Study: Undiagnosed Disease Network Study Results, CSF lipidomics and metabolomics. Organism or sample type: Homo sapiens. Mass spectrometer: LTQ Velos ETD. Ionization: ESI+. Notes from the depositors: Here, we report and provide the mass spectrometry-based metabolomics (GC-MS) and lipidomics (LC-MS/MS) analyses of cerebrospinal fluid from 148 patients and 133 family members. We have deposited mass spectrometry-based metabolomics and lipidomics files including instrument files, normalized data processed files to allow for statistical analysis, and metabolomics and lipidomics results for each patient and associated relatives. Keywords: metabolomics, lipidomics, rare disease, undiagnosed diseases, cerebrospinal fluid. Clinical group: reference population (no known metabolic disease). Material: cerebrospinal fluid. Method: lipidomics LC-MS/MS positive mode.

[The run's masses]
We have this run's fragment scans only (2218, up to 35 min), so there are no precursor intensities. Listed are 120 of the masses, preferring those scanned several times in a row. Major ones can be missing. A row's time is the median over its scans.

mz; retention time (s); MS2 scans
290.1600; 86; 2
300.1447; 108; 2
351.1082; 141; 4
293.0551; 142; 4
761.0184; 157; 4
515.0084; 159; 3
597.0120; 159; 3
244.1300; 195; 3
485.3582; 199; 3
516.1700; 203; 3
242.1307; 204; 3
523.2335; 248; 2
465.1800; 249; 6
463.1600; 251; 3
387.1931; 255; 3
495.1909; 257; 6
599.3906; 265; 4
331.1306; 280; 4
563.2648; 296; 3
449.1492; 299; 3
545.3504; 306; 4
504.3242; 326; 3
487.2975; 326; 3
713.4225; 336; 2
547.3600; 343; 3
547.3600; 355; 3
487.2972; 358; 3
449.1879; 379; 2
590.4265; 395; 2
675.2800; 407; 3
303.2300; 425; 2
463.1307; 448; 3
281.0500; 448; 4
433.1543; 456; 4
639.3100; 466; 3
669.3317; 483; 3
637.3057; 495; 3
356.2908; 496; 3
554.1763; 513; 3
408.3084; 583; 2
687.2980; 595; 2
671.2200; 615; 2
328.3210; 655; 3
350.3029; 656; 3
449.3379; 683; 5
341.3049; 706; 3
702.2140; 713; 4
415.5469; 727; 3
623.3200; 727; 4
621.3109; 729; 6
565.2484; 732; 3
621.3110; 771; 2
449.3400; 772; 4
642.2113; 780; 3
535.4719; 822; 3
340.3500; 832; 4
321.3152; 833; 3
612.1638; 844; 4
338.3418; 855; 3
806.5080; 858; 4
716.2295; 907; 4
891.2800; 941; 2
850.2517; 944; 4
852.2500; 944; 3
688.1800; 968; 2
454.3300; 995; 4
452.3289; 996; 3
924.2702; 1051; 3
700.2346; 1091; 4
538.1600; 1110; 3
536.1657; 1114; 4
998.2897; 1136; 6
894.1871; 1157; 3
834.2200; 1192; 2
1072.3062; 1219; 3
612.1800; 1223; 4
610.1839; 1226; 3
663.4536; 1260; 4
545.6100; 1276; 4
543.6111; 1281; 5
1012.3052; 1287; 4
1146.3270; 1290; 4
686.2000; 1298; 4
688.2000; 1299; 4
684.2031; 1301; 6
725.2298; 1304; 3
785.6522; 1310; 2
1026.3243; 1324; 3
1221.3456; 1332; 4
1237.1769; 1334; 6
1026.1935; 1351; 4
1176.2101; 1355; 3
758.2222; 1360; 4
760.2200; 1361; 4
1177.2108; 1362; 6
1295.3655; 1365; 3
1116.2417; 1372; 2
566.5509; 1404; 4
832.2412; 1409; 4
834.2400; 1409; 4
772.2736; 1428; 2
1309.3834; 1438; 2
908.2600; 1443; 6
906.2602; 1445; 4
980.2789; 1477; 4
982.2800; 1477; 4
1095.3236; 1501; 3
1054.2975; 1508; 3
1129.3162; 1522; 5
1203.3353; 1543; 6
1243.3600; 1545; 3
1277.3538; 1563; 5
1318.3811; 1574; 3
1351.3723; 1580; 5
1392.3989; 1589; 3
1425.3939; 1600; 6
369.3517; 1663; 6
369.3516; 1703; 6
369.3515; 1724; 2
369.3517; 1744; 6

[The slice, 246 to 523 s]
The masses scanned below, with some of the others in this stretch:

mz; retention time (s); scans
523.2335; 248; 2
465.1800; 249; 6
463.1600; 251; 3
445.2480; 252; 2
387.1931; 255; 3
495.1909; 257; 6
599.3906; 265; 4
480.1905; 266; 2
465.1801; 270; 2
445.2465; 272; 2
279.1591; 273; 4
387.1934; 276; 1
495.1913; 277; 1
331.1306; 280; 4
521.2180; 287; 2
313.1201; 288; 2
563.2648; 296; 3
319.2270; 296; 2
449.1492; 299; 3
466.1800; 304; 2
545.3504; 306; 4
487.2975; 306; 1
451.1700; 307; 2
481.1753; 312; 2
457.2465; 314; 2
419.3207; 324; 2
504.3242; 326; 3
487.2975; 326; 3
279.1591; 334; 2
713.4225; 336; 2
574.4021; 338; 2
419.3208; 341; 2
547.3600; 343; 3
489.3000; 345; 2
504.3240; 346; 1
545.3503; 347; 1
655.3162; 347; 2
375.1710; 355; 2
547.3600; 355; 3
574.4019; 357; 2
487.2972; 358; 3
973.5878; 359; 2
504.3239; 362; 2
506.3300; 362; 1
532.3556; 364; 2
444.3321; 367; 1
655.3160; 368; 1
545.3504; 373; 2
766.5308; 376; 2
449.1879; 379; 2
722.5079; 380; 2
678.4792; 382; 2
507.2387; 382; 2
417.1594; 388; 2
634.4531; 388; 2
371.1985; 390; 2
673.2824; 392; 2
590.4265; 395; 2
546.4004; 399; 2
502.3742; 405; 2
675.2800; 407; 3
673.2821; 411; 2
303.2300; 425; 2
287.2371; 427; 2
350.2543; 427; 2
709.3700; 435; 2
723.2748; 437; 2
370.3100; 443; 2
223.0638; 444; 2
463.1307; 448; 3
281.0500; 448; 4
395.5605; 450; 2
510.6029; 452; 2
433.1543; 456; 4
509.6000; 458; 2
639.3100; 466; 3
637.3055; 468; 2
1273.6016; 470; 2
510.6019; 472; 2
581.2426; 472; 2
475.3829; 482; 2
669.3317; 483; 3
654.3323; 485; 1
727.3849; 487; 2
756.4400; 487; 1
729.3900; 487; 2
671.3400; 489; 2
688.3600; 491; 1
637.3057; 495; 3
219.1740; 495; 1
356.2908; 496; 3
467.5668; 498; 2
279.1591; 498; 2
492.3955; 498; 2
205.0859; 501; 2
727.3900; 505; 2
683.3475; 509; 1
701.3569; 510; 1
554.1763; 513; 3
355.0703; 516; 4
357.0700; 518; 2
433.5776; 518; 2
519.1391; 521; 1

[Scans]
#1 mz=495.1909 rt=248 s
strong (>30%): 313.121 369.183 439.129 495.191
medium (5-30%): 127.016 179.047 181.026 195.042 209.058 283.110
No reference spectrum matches. Candidate ion formulas, none certain: C21H37O9P2+, score 0.15. Precursor loses C4H8 to 439.129.

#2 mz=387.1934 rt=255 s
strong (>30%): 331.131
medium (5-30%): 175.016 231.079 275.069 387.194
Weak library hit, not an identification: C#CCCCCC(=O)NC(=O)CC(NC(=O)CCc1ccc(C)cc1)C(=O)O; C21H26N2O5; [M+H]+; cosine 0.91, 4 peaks. Candidate ion formulas, none certain: C19H32O6P+, score 0.26; C21H27N2O5+, score 0.08. Precursor loses C4H8 to 331.131.

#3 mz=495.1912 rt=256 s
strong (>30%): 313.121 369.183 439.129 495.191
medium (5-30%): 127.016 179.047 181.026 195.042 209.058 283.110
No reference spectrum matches. Candidate ion formulas, none certain: C21H37O9P2+, score 0.15. Precursor loses C4H8 to 439.129.

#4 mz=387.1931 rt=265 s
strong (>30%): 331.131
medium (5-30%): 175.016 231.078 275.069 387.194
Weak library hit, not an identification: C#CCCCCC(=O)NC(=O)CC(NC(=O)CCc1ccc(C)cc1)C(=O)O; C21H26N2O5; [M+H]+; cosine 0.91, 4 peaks. Candidate ion formulas, none certain: C19H32O6P+, score 0.26; C21H27N2O5+, score 0.11. Precursor loses C4H8 to 331.131.

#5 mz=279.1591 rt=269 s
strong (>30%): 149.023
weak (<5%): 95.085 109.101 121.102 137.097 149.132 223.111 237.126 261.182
Tentatively Dibutyl phthalate, CCCCOC(=O)c1ccccc1C(=O)OCCCC or a related isomer (C16H22O4, [M+H]+). Confidence 0.51.
Fragment ions:
  149.023 C8H5O3+

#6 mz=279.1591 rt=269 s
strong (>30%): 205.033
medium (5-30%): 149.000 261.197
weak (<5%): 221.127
Ion formula C16H23O4+; adduct and structure open. A better scan would help confirm this. Some main peaks are unassigned, so the spectrum may be mixed.

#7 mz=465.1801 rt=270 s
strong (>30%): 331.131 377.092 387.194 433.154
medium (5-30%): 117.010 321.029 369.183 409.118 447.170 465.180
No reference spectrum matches. Candidate ion formulas, none certain: C21H29N4O6S+, score 0.17; C24H25N4O6+, score 0.08. Precursor loses CH4O to 433.154, C4H8 to 409.118.

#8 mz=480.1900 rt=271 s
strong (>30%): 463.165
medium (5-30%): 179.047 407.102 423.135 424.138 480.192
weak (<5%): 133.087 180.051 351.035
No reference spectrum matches. Candidate ion formulas, none certain: C27H27N3NaO4+, score 0.14. Precursor loses NH3 to 463.165.

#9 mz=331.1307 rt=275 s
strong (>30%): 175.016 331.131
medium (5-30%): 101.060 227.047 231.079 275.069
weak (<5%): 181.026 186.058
Tentative composition C15H24O6P+. Confidence 0.50.
Fragment ions:
  101.060 C5H9O2+
  175.016 C6H8O4P+
  227.047 C10H12O4P+
  231.079 C10H16O4P+
  275.069 C11H16O6P+ (loss of C4H8)
  331.131 precursor
Ranked candidates for C15H23O6P [M+H]+:
  0.15 CCCCOP(=O)(OCC1(CO)COC1)Oc1ccccc1 (in silico)
  0.85 other

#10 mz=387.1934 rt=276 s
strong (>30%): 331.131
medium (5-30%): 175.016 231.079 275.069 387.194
Tentative composition C21H27N2O5+. This ion alone may not settle the call. Confidence 0.54.
Fragment ions:
  231.079 C12H11N2O3+
  275.069 C13H11N2O5+
  331.131 C17H19N2O5+ (loss of C4H8)
  387.194 precursor

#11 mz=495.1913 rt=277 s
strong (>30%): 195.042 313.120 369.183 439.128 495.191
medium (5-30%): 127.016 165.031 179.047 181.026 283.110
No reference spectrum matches. Candidate ion formulas, none certain: C21H37O9P2+, score 0.10. Precursor loses C4H8 to 439.128.

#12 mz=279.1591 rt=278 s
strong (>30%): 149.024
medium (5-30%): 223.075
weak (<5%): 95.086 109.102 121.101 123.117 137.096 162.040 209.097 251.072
C16H23O4+; most likely C16H22O4 as [M+H]+. No structure assigned. Confidence 0.96.
Fragment ions:
  149.024 C8H5O3+
  209.097 C15H13O+

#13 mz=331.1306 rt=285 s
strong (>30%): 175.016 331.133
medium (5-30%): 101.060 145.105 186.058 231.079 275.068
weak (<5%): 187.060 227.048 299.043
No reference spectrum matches. Candidate ion formulas, none certain: C14H23N2O5S+, score 0.09. Precursor loses C4H8 to 275.068.

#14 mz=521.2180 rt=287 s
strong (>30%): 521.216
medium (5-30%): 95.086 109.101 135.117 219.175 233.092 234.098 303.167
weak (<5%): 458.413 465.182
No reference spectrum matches. No formula scored well. By mass alone: 135.117 C10H15+, 95.086 C7H11+.

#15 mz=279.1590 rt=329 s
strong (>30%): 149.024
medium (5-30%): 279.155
C16H23O4+; most likely C16H22O4 as [M+H]+. No structure assigned. Confidence 0.93.
Fragment ions:
  149.024 C8H5O3+

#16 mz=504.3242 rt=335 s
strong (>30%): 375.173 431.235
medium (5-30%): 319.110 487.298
Tentative composition C29H47NO4P+. Confidence 0.59.
Fragment ions:
  319.110 C17H20O4P+
  375.173 C21H28O4P+
  431.235 C25H36O4P+ (loss of C4H11N)
  487.298 C29H44O4P+ (loss of NH3)
Ranked candidates for C29H43O4P [M+NH4]+:
  0.47 CC(C)(C)c1cc2c(c(C(C)(C)C)c1)OP(=O)(O)Oc1c(cc(C(C)(C)C)cc1C(C)(C)C)C2
  0.53 other

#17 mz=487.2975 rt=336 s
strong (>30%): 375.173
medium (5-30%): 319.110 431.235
Tentatively CC(C)(C)c1cc2c(c(C(C)(C)C)c1)OP(=O)(O)Oc1c(cc(C(C)(C)C)cc1C(C)(C)C)C2 (C29H43O4P, [M+H]+). Confidence 0.54.
Fragment ions:
  319.110 C17H20O4P+
  375.173 C21H28O4P+
  431.235 C25H36O4P+ (loss of C4H8)
Ranked candidates for C29H43O4P [M+H]+:
  0.54 CC(C)(C)c1cc2c(c(C(C)(C)C)c1)OP(=O)(O)Oc1c(cc(C(C)(C)C)cc1C(C)(C)C)C2
  0.04 CC(C)(C)c1ccc2c(C(C)(C)C)c1Cc1c(C(C)(C)C)ccc(c1C(C)(C)C)OP(=O)(O)O2
  0.04 COP1(=O)Oc2c(cc(C(C)(C)C)cc2C(C)(C)C)-c2cc(C(C)(C)C)cc(C(C)(C)C)c2O1
  0.04 CC(C)(C)c1cc2c(c(C(C)(C)C)c1)Cc1c(cc(C(C)(C)C)cc1C(C)(C)C)OP(=O)(O)O2
  0.34 other

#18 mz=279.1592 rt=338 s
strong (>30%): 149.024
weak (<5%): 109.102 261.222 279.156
Tentatively Dibutyl phthalate, CCCCOC(=O)c1ccccc1C(=O)OCCCC or a related isomer (C16H22O4, [M+H]+). Confidence 0.52.
Fragment ions:
  149.024 C8H5O3+

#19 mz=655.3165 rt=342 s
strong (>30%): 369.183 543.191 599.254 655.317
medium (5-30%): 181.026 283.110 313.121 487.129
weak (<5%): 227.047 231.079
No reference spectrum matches. Candidate ion formulas, none certain: C40H44N2NaO5+, score 0.22. Precursor loses C4H8 to 599.254.

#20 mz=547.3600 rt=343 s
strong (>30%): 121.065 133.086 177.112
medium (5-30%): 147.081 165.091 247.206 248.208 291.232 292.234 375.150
Formula only (level 4): C32H50O7, [M+H]+.
Fragment ions:
  121.065 C8H9O+
  147.081 C10H11O+
  165.091 C10H13O2+
  247.206 C17H27O+
  291.232 C19H31O2+

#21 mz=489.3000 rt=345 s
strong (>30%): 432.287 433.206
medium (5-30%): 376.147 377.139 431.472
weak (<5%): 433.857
Tentative composition C29H44O4P+. The selected precursor is its M+2 isotope peak.

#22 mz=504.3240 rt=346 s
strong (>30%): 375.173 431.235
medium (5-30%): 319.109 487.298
Tentative composition C29H47NO4P+. Confidence 0.59.
Fragment ions:
  319.109 C17H20O4P+
  375.173 C21H28O4P+
  431.235 C25H36O4P+ (loss of C4H11N)
  487.298 C29H44O4P+ (loss of NH3)
Ranked candidates for C29H43O4P [M+NH4]+:
  0.47 CC(C)(C)c1cc2c(c(C(C)(C)C)c1)OP(=O)(O)Oc1c(cc(C(C)(C)C)cc1C(C)(C)C)C2
  0.53 other

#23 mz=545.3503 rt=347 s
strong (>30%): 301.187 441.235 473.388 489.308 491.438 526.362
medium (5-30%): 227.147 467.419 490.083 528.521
Tentative composition C31H50N2O4P+. This ion alone may not settle the call. Some main peaks are unassigned, so the spectrum may be mixed.

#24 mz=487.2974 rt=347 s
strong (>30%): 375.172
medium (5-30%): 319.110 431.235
Tentatively CC(C)(C)c1cc2c(c(C(C)(C)C)c1)OP(=O)(O)Oc1c(cc(C(C)(C)C)cc1C(C)(C)C)C2 (C29H43O4P, [M+H]+). Confidence 0.54. Class: Organic phosphoric acids and derivatives.
Fragment ions:
  319.110 C17H20O4P+
  375.172 C21H28O4P+
  431.235 C25H36O4P+ (loss of C4H8)
Ranked candidates for C29H43O4P [M+H]+:
  0.54 CC(C)(C)c1cc2c(c(C(C)(C)C)c1)OP(=O)(O)Oc1c(cc(C(C)(C)C)cc1C(C)(C)C)C2
  0.04 CC(C)(C)c1ccc2c(C(C)(C)C)c1Cc1c(C(C)(C)C)ccc(c1C(C)(C)C)OP(=O)(O)O2
  0.04 COP1(=O)Oc2c(cc(C(C)(C)C)cc2C(C)(C)C)-c2cc(C(C)(C)C)cc(C(C)(C)C)c2O1
  0.04 CC(C)(C)c1cc2c(c(C(C)(C)C)c1)Cc1c(cc(C(C)(C)C)cc1C(C)(C)C)OP(=O)(O)O2
  0.34 other

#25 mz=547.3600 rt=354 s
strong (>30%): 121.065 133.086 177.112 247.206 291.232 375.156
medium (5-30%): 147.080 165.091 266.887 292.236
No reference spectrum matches. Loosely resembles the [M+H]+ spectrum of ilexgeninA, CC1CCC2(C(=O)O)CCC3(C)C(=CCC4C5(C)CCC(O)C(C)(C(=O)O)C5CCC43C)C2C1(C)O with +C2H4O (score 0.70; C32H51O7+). Candidate ion formulas, none certain: C27H51N2O9+, score 0.10.

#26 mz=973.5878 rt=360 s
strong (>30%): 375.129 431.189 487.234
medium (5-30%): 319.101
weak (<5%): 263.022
This mass peaks at the same time as that of scan 24, and the two masses fit one molecule, C29H43O4P, as [M+H]+ there and [2M+H]+ here. The ion is then C58H87O8P2+.

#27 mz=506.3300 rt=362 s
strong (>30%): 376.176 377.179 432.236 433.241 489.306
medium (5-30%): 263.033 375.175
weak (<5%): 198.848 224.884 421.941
Tentative composition C29H47NO4P+. The selected precursor is its M+2 isotope peak. Confidence 0.64.

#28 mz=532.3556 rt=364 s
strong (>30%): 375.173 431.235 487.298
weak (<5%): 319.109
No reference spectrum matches. Candidate ion formulas, none certain: C31H51NO4P+, score 0.17. Precursor loses C2H7N to 487.298.

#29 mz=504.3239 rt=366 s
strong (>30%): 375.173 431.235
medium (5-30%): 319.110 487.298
This mass peaks at the same time as that of scan 24, and the two masses fit one molecule, C29H43O4P, as [M+H]+ there and [M+NH4]+ here. The ion is then C29H47NO4P+.
Fragment ions:
  319.110 C17H20O4P+
  375.173 C21H28O4P+
  431.235 C25H36O4P+ (loss of C4H11N)
  487.298 C29H44O4P+ (loss of NH3)
Ranked candidates for C29H43O4P [M+NH4]+:
  0.47 CC(C)(C)c1cc2c(c(C(C)(C)C)c1)OP(=O)(O)Oc1c(cc(C(C)(C)C)cc1C(C)(C)C)C2
  0.53 other

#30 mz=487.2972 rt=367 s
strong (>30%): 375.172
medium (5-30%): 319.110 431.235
Tentatively CC(C)(C)c1cc2c(c(C(C)(C)C)c1)OP(=O)(O)Oc1c(cc(C(C)(C)C)cc1C(C)(C)C)C2 (C29H43O4P, [M+H]+). Confidence 0.54.
Fragment ions:
  319.110 C17H20O4P+
  375.172 C21H28O4P+
  431.235 C25H36O4P+ (loss of C4H8)
Ranked candidates for C29H43O4P [M+H]+:
  0.54 CC(C)(C)c1cc2c(c(C(C)(C)C)c1)OP(=O)(O)Oc1c(cc(C(C)(C)C)cc1C(C)(C)C)C2
  0.04 CC(C)(C)c1ccc2c(C(C)(C)C)c1Cc1c(C(C)(C)C)ccc(c1C(C)(C)C)OP(=O)(O)O2
  0.04 COP1(=O)Oc2c(cc(C(C)(C)C)cc2C(C)(C)C)-c2cc(C(C)(C)C)cc(C(C)(C)C)c2O1
  0.04 CC(C)(C)c1cc2c(c(C(C)(C)C)c1)Cc1c(cc(C(C)(C)C)cc1C(C)(C)C)OP(=O)(O)O2
  0.34 other

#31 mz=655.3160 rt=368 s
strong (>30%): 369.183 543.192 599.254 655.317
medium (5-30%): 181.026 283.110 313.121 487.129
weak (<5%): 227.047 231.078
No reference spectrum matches. Candidate ion formulas, none certain: C40H44N2NaO5+, score 0.21. Precursor loses C4H8 to 599.254.

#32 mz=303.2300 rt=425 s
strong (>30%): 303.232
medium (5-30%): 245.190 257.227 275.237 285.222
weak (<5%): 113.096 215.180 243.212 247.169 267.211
Tentative composition C20H31O2+. Confidence 0.80.
Fragment ions:
  113.096 C7H13O+
  215.180 C16H23+ (loss of C4H8O2)
  243.212 C18H27+ (loss of C2H4O2)
  245.190 C17H25O+ (loss of C3H6O)
  247.169 C16H23O2+ (loss of C4H8)
  257.227 C19H29+ (loss of CH2O2)
  267.211 C20H27+ (loss of 2 H2O)
  275.237 C19H31O+ (loss of CO)
  285.222 C20H29O+ (loss of H2O)
  303.232 precursor

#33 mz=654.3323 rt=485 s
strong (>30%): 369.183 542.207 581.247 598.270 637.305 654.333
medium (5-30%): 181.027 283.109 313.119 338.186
Tentative composition C33H54NO8P2+. A better scan would help confirm this. Confidence 0.72.
Fragment ions:
  181.027 C5H10O5P+
  313.119 C15H22O5P+
  338.186 C18H29NO3P+
  369.183 C19H30O5P+
  542.207 C25H38NO8P2+
  581.247 C29H43O8P2+ (loss of C4H11N)
  598.270 C29H46NO8P2+ (loss of C4H8)
  637.305 C33H51O8P2+ (loss of NH3)
  654.333 precursor

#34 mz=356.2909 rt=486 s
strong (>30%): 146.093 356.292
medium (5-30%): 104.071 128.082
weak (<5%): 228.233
C19H38N3O3+; most likely C19H37N3O3 as [M+H]+. No structure assigned. Confidence 0.98.
Fragment ions:
  104.071 C4H10NO2+
  128.082 C5H10N3O+
  146.093 C5H12N3O2+
  356.292 precursor
Ranked candidates for C19H37N3O3 [M+H]+:
  0.15 CCCCCCCCCCCCCC(=O)NC(=N)N(C)CC(=O)OC (in silico)
  0.85 other

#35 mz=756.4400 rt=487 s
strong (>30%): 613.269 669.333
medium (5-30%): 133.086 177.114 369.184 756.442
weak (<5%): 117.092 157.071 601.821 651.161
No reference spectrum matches. Candidate ion formulas, none certain: C35H66NO16+, score 0.21.

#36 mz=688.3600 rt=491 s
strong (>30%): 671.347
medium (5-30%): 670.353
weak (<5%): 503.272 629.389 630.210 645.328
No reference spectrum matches. Candidate ion formulas, none certain: C30H59NO14P+, score 0.22.

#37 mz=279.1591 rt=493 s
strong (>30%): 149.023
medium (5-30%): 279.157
C16H23O4+; most likely C16H22O4 as [M+H]+. No structure assigned. Confidence 0.98.
Fragment ions:
  149.023 C8H5O3+
  279.157 precursor

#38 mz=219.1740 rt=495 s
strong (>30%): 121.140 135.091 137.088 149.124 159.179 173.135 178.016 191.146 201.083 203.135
Tentative composition C15H23O+. A better scan would help confirm this. Some main peaks are unassigned, so the spectrum may be mixed.

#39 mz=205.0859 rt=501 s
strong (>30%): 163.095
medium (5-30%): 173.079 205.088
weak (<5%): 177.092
Tentative composition C12H13O3+. A better scan would help confirm this. Some main peaks are unassigned, so the spectrum may be mixed.

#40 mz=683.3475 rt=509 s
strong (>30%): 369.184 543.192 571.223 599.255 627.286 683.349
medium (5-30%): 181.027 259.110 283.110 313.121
Tentative composition C35H57O9P2+. This ion alone may not settle the call. Confidence 0.73.
Fragment ions:
  181.027 C5H10O5P+
  543.192 C25H37O9P2+
  571.223 C27H41O9P2+
  599.255 C29H45O9P2+ (loss of C6H12)
  627.286 C31H49O9P2+ (loss of C4H8)
  683.349 precursor

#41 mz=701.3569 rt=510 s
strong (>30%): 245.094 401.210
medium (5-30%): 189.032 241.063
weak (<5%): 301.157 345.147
Tentative composition C35H59O10P2+. Confidence 0.75.
Fragment ions:
  189.032 C7H10O4P+
  401.210 C20H34O6P+

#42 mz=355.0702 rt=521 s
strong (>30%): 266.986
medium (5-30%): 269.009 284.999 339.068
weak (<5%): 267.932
Likely siloxane background ion. A better scan would help confirm this. Confidence 0.93.

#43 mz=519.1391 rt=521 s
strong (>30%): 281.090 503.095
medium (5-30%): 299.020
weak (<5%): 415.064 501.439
Likely siloxane background ion. A better scan would help confirm this. Confidence 0.93.

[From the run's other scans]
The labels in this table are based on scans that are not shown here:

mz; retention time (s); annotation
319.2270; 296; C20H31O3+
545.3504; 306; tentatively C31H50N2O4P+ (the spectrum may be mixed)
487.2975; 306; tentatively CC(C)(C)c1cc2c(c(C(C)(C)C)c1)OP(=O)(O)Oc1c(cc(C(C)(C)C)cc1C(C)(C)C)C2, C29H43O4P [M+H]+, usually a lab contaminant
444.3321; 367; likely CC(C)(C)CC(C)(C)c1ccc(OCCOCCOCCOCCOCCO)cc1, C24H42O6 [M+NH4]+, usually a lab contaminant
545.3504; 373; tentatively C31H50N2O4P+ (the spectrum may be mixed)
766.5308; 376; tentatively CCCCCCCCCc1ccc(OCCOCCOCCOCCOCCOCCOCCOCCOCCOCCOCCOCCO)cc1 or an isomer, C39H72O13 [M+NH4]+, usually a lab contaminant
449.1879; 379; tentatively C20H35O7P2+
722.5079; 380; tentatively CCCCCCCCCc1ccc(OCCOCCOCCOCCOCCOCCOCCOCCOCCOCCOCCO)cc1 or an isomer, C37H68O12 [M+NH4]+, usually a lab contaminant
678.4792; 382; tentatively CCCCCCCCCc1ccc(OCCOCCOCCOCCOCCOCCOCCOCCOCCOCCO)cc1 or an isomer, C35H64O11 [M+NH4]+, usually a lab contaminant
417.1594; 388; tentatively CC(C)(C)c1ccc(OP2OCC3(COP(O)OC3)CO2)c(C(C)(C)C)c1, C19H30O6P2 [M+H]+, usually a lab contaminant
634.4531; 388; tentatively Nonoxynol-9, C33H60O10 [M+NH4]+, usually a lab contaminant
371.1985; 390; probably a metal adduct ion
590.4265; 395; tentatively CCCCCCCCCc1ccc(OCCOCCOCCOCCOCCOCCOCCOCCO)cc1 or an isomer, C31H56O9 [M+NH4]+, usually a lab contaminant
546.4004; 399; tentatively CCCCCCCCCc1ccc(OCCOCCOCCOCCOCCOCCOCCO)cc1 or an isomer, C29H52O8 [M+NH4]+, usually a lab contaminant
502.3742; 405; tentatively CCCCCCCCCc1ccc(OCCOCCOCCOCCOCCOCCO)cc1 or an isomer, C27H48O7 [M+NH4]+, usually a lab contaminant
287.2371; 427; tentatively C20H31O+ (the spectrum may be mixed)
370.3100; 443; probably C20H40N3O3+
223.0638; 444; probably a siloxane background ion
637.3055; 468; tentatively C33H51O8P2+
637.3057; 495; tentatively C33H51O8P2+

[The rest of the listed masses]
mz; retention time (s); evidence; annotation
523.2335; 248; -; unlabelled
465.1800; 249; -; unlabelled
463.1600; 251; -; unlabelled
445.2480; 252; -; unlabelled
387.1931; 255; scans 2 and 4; unlabelled
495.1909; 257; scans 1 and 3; unlabelled
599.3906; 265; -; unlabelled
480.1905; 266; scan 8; unlabelled
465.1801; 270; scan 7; unlabelled
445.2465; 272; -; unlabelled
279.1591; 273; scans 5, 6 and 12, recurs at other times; tentatively Dibutyl phthalate or an isomer, C16H22O4 [M+H]+, usually a lab contaminant (perhaps background, or a peak's tail)
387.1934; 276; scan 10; tentatively C21H27N2O5+
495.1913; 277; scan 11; unlabelled
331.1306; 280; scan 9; tentatively C15H24O6P+
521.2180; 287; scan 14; unlabelled
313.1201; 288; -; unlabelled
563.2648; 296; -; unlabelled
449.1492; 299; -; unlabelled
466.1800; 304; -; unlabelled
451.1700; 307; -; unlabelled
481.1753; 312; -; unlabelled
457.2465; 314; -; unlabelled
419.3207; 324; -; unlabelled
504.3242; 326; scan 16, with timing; probably [M+NH4]+ of the molecule that gives 487.2975 (C29H43O4P), usually a lab contaminant
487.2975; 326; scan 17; tentatively CC(C)(C)c1cc2c(c(C(C)(C)C)c1)OP(=O)(O)Oc1c(cc(C(C)(C)C)cc1C(C)(C)C)C2, C29H43O4P [M+H]+, usually a lab contaminant
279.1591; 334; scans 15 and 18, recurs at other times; tentatively Dibutyl phthalate or an isomer, C16H22O4 [M+H]+, usually a lab contaminant (perhaps background, or a peak's tail)
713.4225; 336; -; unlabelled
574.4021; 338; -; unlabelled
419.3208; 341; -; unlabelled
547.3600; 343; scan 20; probably C32H50O7 [M+H]+
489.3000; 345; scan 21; perhaps an isotope peak of C29H44O4P+
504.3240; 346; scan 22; tentatively C29H47NO4P+
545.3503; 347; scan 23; tentatively C31H50N2O4P+ (the spectrum may be mixed)
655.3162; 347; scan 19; unlabelled
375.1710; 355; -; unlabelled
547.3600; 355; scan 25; unlabelled
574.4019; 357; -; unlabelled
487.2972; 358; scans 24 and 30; tentatively CC(C)(C)c1cc2c(c(C(C)(C)C)c1)OP(=O)(O)Oc1c(cc(C(C)(C)C)cc1C(C)(C)C)C2, C29H43O4P [M+H]+, usually a lab contaminant
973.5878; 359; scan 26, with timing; probably [2M+H]+ of the molecule that gives 487.2972 (C29H43O4P), usually a lab contaminant
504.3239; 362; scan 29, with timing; probably [M+NH4]+ of the molecule that gives 487.2972 (C29H43O4P), usually a lab contaminant
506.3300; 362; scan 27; perhaps an isotope peak of C29H47NO4P+
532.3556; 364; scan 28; unlabelled
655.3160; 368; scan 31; unlabelled
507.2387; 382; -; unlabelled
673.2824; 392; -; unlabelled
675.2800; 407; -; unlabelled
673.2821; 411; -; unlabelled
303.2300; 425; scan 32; tentatively C20H31O2+
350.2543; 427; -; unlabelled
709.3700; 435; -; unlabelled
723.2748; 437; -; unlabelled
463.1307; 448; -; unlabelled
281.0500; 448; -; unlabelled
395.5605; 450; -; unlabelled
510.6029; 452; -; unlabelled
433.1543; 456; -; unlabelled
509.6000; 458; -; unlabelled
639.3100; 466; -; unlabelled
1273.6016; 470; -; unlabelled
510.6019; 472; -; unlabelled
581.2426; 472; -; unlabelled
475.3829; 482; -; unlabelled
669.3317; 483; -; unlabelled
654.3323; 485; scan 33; tentatively C33H54NO8P2+
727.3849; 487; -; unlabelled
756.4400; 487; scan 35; unlabelled
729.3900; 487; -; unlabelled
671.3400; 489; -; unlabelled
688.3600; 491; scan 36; unlabelled
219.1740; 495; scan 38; tentatively C15H23O+ (the spectrum may be mixed)
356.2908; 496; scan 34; probably C19H37N3O3 [M+H]+
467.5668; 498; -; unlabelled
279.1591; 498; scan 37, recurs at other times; probably C16H22O4 [M+H]+ (perhaps background, or a peak's tail)
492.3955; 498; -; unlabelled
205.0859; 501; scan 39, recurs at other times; tentatively C12H13O3+ (the spectrum may be mixed) (perhaps background, or a peak's tail)
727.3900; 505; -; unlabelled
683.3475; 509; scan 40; tentatively C35H57O9P2+
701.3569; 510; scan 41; tentatively C35H59O10P2+
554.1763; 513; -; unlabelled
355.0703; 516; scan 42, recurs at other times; probably a siloxane background ion (perhaps background, or a peak's tail)
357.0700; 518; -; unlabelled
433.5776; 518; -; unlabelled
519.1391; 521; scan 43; probably a siloxane background ion

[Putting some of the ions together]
- At 326 s, 2 masses probably come from one molecule, tentatively CC(C)(C)c1cc2c(c(C(C)(C)C)c1)OP(=O)(O)Oc1c(cc(C(C)(C)C)cc1C(C)(C)C)C2 (C29H43O4P), usually a lab contaminant: 487.2975 [M+H]+ and 504.3242 [M+NH4]+.
- At 358 s, 3 masses probably come from one molecule, tentatively CC(C)(C)c1cc2c(c(C(C)(C)C)c1)OP(=O)(O)Oc1c(cc(C(C)(C)C)cc1C(C)(C)C)C2 (C29H43O4P), usually a lab contaminant: 487.2972 [M+H]+, 504.3239 [M+NH4]+ and 973.5878 [2M+H]+.